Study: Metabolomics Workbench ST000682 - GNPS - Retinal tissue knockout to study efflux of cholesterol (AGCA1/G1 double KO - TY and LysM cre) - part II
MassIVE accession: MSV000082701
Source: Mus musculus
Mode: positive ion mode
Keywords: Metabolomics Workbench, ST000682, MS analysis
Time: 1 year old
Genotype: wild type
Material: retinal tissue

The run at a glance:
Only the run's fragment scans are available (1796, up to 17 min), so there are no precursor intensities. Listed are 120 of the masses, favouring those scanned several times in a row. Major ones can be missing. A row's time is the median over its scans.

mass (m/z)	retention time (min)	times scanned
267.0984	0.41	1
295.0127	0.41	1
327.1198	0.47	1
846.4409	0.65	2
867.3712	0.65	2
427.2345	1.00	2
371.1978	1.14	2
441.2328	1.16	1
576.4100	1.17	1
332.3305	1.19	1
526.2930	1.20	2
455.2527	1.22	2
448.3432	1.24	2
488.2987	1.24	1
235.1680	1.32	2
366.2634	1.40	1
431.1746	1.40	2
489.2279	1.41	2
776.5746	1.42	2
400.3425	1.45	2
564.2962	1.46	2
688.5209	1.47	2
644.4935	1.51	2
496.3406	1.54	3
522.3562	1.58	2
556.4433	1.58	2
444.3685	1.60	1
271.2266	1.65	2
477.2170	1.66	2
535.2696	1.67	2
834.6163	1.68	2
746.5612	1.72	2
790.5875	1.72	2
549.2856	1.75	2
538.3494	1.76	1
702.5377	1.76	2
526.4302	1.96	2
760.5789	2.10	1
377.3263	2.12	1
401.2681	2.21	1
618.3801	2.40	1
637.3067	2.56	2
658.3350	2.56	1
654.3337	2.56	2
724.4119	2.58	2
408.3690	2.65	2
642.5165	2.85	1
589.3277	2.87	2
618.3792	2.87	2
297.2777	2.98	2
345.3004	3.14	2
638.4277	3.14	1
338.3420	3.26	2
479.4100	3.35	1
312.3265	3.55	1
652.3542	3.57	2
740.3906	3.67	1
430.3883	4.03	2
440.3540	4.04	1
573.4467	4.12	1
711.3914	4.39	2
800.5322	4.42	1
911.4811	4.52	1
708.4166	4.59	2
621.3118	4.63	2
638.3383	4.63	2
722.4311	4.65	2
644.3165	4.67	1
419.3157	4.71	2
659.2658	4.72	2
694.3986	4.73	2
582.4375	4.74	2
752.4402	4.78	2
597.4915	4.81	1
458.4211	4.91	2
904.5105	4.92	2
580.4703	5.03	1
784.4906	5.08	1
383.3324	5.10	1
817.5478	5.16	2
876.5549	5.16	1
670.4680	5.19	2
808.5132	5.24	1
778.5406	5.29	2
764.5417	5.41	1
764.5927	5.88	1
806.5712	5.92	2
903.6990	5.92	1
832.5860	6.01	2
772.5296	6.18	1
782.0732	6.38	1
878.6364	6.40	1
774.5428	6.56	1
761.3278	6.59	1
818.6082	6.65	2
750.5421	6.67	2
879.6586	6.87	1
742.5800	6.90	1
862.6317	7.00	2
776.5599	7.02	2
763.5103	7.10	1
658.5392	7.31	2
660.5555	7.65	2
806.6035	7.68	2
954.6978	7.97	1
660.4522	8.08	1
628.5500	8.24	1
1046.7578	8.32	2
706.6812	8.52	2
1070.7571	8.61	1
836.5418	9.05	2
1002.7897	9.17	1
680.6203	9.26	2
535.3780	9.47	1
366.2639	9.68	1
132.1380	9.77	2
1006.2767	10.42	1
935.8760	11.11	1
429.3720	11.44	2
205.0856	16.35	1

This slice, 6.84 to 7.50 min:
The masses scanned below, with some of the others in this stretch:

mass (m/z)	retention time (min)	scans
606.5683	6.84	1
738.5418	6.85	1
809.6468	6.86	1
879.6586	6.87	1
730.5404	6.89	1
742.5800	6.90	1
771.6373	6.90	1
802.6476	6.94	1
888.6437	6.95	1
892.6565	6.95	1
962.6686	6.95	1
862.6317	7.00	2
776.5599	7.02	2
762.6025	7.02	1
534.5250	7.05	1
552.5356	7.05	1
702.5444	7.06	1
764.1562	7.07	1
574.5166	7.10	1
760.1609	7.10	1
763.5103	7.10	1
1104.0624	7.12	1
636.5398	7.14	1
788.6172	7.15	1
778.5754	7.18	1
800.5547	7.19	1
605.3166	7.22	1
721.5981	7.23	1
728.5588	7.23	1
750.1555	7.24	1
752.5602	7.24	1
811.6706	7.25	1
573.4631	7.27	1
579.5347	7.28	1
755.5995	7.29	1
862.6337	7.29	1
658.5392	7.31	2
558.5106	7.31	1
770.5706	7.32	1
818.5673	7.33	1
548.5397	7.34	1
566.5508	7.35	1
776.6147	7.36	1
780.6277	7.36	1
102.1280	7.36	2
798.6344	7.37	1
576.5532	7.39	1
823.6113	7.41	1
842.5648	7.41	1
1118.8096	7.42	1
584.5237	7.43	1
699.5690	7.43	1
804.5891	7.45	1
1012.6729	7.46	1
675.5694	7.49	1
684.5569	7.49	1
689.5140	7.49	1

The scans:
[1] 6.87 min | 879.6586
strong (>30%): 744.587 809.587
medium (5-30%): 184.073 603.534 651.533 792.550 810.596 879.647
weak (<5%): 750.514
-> Tentative composition C50H92N2O8P+. This ion alone may not settle the call.

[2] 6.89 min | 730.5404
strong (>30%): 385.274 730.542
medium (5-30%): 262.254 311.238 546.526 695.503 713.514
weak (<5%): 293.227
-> The fragments point to diacylglycerol: DG 22:6_22:6, C47H68O5, [M+NH4]+. Chain lengths come from the fragments; sn-positions and double-bond positions are open.
Assigned peaks: 262.254 C18H32N+; 293.227 C22H29+; 311.238 C22H31O+; 385.274 C25H37O3+; 695.503 C47H67O4+ loss of H2O + NH3; 713.514 C47H69O5+ loss of NH3; 730.542 C47H72NO5+ precursor

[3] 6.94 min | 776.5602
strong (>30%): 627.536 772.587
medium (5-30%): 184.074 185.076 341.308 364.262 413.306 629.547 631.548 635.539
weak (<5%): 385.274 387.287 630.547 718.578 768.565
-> Tentative composition C45H79NO7P+. Confidence 0.71.
Assigned peaks: 184.074 C5H15NO4P+; 413.306 C27H41O3+; 627.536 C41H71O4+; 631.548 C44H71O2+; 635.539 C43H71O3+

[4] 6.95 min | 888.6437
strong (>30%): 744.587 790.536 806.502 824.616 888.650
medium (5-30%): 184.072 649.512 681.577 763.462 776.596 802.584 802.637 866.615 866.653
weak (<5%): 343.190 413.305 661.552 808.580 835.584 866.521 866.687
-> Tentative composition C52H89NO8P+. What was isolated is the M+2 isotope of that ion. Confidence 0.52.

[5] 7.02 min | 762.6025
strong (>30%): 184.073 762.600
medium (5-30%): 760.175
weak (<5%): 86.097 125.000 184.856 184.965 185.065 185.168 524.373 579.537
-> PC 34:0, C42H84NO8P, [M+H]+; phosphatidylcholine by its class-specific fragments. Only the total of carbons and double bonds is known.
Assigned peaks: 125.000 C2H6O4P+; 184.073 C5H15NO4P+; 524.373 C26H55NO7P+; 762.600 C42H85NO8P+ precursor

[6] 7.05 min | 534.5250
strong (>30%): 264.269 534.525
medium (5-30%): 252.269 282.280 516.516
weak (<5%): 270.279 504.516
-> Ion formula C35H68NO2+; adduct and structure open. Confidence 1.00. Class: Sphingolipids.
Assigned peaks: 252.269 C17H34N+; 264.269 C18H34N+; 282.280 C18H36NO+; 504.516 C34H66NO+ loss of CH2O; 516.516 C35H66NO+ loss of H2O; 534.525 C35H68NO2+ precursor

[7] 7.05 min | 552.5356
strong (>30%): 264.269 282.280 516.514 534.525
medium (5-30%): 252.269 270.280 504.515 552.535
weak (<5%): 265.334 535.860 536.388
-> ceramide; Cer 18:1;O2/17:0; C35H69NO3; [M+H]+. Double-bond positions are not determined.
Assigned peaks: 252.269 C17H34N+; 264.269 C18H34N+; 270.280 C17H36NO+; 282.280 C18H36NO+; 504.515 C34H66NO+ loss of CH4O2; 516.514 C35H66NO+ loss of 2 H2O; 534.525 C35H68NO2+ loss of H2O; 552.535 C35H70NO3+ precursor

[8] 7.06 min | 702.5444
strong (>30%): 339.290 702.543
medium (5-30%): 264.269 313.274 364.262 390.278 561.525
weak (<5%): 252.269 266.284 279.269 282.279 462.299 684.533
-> Ion formula C39H77NO7P+; adduct and structure open. Confidence 1.00. Class: Glycerophospholipids.
Assigned peaks: 264.269 C18H34N+; 279.269 C19H35O+; 282.279 C18H36NO+; 313.274 C19H37O3+; 339.290 C21H39O3+; 390.278 C20H41NO4P+; 462.299 C23H45NO6P+; 561.525 C37H69O3+; 684.533 C39H75NO6P+ loss of H2O; 702.543 C39H77NO7P+ precursor

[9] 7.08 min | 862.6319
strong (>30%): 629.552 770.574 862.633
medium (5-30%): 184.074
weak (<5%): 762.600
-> C50H89NO8P+; most likely C50H88NO8P as [M+H]+. No structure assigned. Confidence 0.81.
Assigned peaks: 184.074 C5H15NO4P+; 629.552 C41H73O4+; 770.574 C43H81NO8P+ loss of C7H8; 862.633 C50H89NO8P+ precursor

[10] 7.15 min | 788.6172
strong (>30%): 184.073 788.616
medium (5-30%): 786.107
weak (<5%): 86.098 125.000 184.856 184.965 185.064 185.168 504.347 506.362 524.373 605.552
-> Fragments are those of a phosphatidylcholine. Mass fits PC 36:1, C44H86NO8P, as [M+H]+.
Assigned peaks: 125.000 C2H6O4P+; 184.073 C5H15NO4P+; 504.347 C26H51NO6P+; 524.373 C26H55NO7P+; 605.552 C39H73O4+; 788.616 C44H87NO8P+ precursor

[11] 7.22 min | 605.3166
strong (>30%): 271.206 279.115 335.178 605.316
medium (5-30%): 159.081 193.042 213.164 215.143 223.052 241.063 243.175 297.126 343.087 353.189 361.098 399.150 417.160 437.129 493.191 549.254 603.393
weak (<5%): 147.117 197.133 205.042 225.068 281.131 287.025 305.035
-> [M+H]+ of C33H50O6P2. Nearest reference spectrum Bis (2,4-di-tert-butylphenyl) pentaerythritol diphosphite, CC(C)(C)c1ccc(OP2OCC3(CO2)COP(Oc2ccc(C(C)(C)C)cc2C(C)(C)C)OC3)c(C(C)(C)C)c1; the fit is partial, so an isomer is as likely.
Assigned peaks: 159.081 C11H11O+; 213.164 C16H21+; 215.143 C15H19O+; 223.052 C11H12O3P+; 243.175 C17H23O+; 271.206 C19H27O+; 279.115 C15H20O3P+; 335.178 C19H28O3P+; 605.316 C33H51O6P2+ precursor

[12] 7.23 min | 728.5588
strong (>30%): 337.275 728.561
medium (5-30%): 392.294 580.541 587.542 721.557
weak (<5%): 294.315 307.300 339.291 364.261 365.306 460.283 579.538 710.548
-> Ion formula C41H79NO7P+; adduct and structure open. Confidence 0.99.
Assigned peaks: 307.300 C21H39O+; 337.275 C21H37O3+; 339.291 C21H39O3+; 364.261 C18H39NO4P+; 365.306 C23H41O3+; 460.283 C23H43NO6P+; 587.542 C39H71O3+; 728.561 C41H79NO7P+ precursor

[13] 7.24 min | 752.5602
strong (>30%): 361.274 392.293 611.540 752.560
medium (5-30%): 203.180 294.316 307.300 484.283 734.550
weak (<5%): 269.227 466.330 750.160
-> [M+H]+ of PE O-38:5, C43H78NO7P. Confidence 0.99.
Assigned peaks: 203.180 C15H23+; 269.227 C20H29+; 294.316 C20H40N+; 307.300 C21H39O+; 361.274 C23H37O3+; 392.293 C20H43NO4P+; 466.330 C23H49NO6P+; 484.283 C25H43NO6P+; 611.540 C41H71O3+; 734.550 C43H77NO6P+ loss of H2O; 752.560 C43H79NO7P+ precursor

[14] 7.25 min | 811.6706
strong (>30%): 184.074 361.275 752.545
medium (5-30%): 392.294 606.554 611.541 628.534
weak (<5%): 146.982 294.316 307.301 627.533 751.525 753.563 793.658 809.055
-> C47H92N2O6P+; most likely C47H91N2O6P as [M+H]+. No structure assigned. Confidence 0.97.
Assigned peaks: 184.074 C5H15NO4P+; 294.316 C20H40N+; 793.658 C47H90N2O5P+ loss of H2O

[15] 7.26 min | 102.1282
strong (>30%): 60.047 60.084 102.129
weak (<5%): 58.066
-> Tentative composition C6H16N+.

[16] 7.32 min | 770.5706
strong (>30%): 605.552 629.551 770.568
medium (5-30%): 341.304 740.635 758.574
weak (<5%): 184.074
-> Lipid: PE 38:3 (C43H80NO8P, [M+H]+).
Assigned peaks: 341.304 C21H41O3+; 605.552 C39H73O4+; 629.551 C41H73O4+; 770.568 C43H81NO8P+ precursor

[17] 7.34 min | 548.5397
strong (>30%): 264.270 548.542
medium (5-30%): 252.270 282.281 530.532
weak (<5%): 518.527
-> Ion formula C36H70NO2+; adduct and structure open. Confidence 1.00. Class: Sphingolipids.
Assigned peaks: 264.270 C18H34N+; 530.532 C36H68NO+ loss of H2O; 548.542 C36H70NO2+ precursor

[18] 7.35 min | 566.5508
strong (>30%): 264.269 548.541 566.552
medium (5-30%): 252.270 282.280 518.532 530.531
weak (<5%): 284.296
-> ceramide; Cer 18:1;O2/18:0; C36H71NO3; [M+H]+. Double-bond positions are not determined.
Assigned peaks: 252.270 C17H34N+; 264.269 C18H34N+; 282.280 C18H36NO+; 518.532 C35H68NO+ loss of CH4O2; 530.531 C36H68NO+ loss of 2 H2O; 548.541 C36H70NO2+ loss of H2O; 566.552 C36H72NO3+ precursor

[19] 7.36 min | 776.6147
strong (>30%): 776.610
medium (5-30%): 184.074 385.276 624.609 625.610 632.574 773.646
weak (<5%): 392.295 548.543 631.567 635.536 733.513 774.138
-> Fragments are those of a phosphatidylcholine. Mass fits PC 35:0, C43H86NO8P, as [M+H]+.
Assigned peaks: 184.074 C5H15NO4P+; 548.543 C36H70NO2+; 625.610 C40H81O4+; 631.567 C41H75O4+; 632.574 C37H79NO4P+; 635.536 C36H76O6P+; 776.610 C43H87NO8P+ precursor

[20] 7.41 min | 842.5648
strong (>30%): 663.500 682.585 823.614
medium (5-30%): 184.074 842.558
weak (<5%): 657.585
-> Tentatively the lipid PE 42:6 (C47H82NO8P, [M+Na]+). This ion alone may not settle the call. Confidence 0.61.

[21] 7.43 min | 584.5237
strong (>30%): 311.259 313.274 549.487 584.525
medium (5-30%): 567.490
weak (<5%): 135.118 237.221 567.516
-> The fragments point to diacylglycerol: DG 16:0_16:1, C35H66O5, [M+NH4]+.
Assigned peaks: 311.259 C19H35O3+; 313.274 C19H37O3+; 549.487 C35H65O4+ loss of H2O + NH3; 584.525 C35H70NO5+ precursor

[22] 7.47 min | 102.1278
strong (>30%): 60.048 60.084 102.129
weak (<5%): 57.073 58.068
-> Tentative composition C6H16N+.

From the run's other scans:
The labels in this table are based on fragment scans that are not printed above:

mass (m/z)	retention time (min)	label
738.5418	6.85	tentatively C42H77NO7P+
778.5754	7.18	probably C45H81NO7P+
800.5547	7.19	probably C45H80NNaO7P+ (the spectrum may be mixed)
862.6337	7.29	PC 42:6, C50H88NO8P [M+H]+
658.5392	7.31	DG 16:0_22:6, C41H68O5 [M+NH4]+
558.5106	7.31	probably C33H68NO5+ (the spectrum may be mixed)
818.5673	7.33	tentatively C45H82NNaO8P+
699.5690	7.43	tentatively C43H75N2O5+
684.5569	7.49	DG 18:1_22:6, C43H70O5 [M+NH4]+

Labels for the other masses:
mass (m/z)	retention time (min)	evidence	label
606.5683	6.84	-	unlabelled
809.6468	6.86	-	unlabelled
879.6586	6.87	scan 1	tentatively C50H92N2O8P+
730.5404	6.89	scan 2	DG 22:6_22:6, C47H68O5 [M+NH4]+
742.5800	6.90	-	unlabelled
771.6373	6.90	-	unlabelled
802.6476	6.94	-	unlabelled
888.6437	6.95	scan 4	perhaps an isotope peak of C52H89NO8P+
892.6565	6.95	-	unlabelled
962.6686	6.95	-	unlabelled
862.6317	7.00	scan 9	probably C50H88NO8P [M+H]+
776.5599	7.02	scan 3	tentatively C45H79NO7P+
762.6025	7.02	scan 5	PC 34:0, C42H84NO8P [M+H]+
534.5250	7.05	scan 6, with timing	probably [M+H-H2O]+ of the molecule that gives 552.5356 (Cer 18:1;O2/17:0)
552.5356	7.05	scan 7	Cer 18:1;O2/17:0, C35H69NO3 [M+H]+
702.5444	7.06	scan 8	C39H77NO7P+
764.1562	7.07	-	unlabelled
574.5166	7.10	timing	probably [M+Na]+ of the molecule that gives 552.5356 (Cer 18:1;O2/17:0)
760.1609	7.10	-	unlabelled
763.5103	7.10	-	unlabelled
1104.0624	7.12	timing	probably [2M+H]+ of the molecule that gives 552.5356 (Cer 18:1;O2/17:0)
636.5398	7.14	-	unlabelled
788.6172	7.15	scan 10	PC 36:1, C44H86NO8P [M+H]+
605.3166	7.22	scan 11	tentatively Bis (2,4-di-tert-butylphenyl) pentaerythritol diphosphite or an isomer, C33H50O6P2 [M+H]+, usually a lab contaminant
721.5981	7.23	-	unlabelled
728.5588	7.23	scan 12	C41H79NO7P+
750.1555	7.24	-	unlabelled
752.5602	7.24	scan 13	PE O-38:5, C43H78NO7P [M+H]+
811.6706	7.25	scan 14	probably C47H91N2O6P [M+H]+
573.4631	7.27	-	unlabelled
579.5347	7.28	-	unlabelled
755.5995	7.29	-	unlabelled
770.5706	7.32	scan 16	PE 38:3, C43H80NO8P [M+H]+
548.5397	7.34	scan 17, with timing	probably [M+H-H2O]+ of the molecule that gives 566.5508 (Cer 18:1;O2/18:0)
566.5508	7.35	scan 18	Cer 18:1;O2/18:0, C36H71NO3 [M+H]+
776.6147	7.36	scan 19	PC 35:0, C43H86NO8P [M+H]+
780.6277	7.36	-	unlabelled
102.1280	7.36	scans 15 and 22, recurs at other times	tentatively C6H16N+ (perhaps background, or a peak's tail)
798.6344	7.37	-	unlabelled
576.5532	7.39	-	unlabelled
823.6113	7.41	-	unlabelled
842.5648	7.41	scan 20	tentatively PE 42:6, C47H82NO8P [M+Na]+
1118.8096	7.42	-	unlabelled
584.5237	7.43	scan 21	DG 16:0_16:1, C35H66O5 [M+NH4]+
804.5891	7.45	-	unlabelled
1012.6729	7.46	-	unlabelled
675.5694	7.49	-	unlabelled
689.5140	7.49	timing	probably [M+Na]+ of the molecule that gives 684.5569 (DG 18:1_22:6)

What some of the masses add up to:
- At 7.05 min, 4 masses probably come from one molecule, Cer 18:1;O2/17:0 (C35H69NO3): 552.5356 [M+H]+, 574.5166 [M+Na]+, 534.5250 [M+H-H2O]+ and 1104.0624 [2M+H]+.
- At 7.35 min, 2 masses probably come from one molecule, Cer 18:1;O2/18:0 (C36H71NO3): 566.5508 [M+H]+ and 548.5397 [M+H-H2O]+.
- At 7.49 min, 2 masses probably come from one molecule, DG 18:1_22:6 (C43H70O5): 684.5569 [M+NH4]+ and 689.5140 [M+Na]+.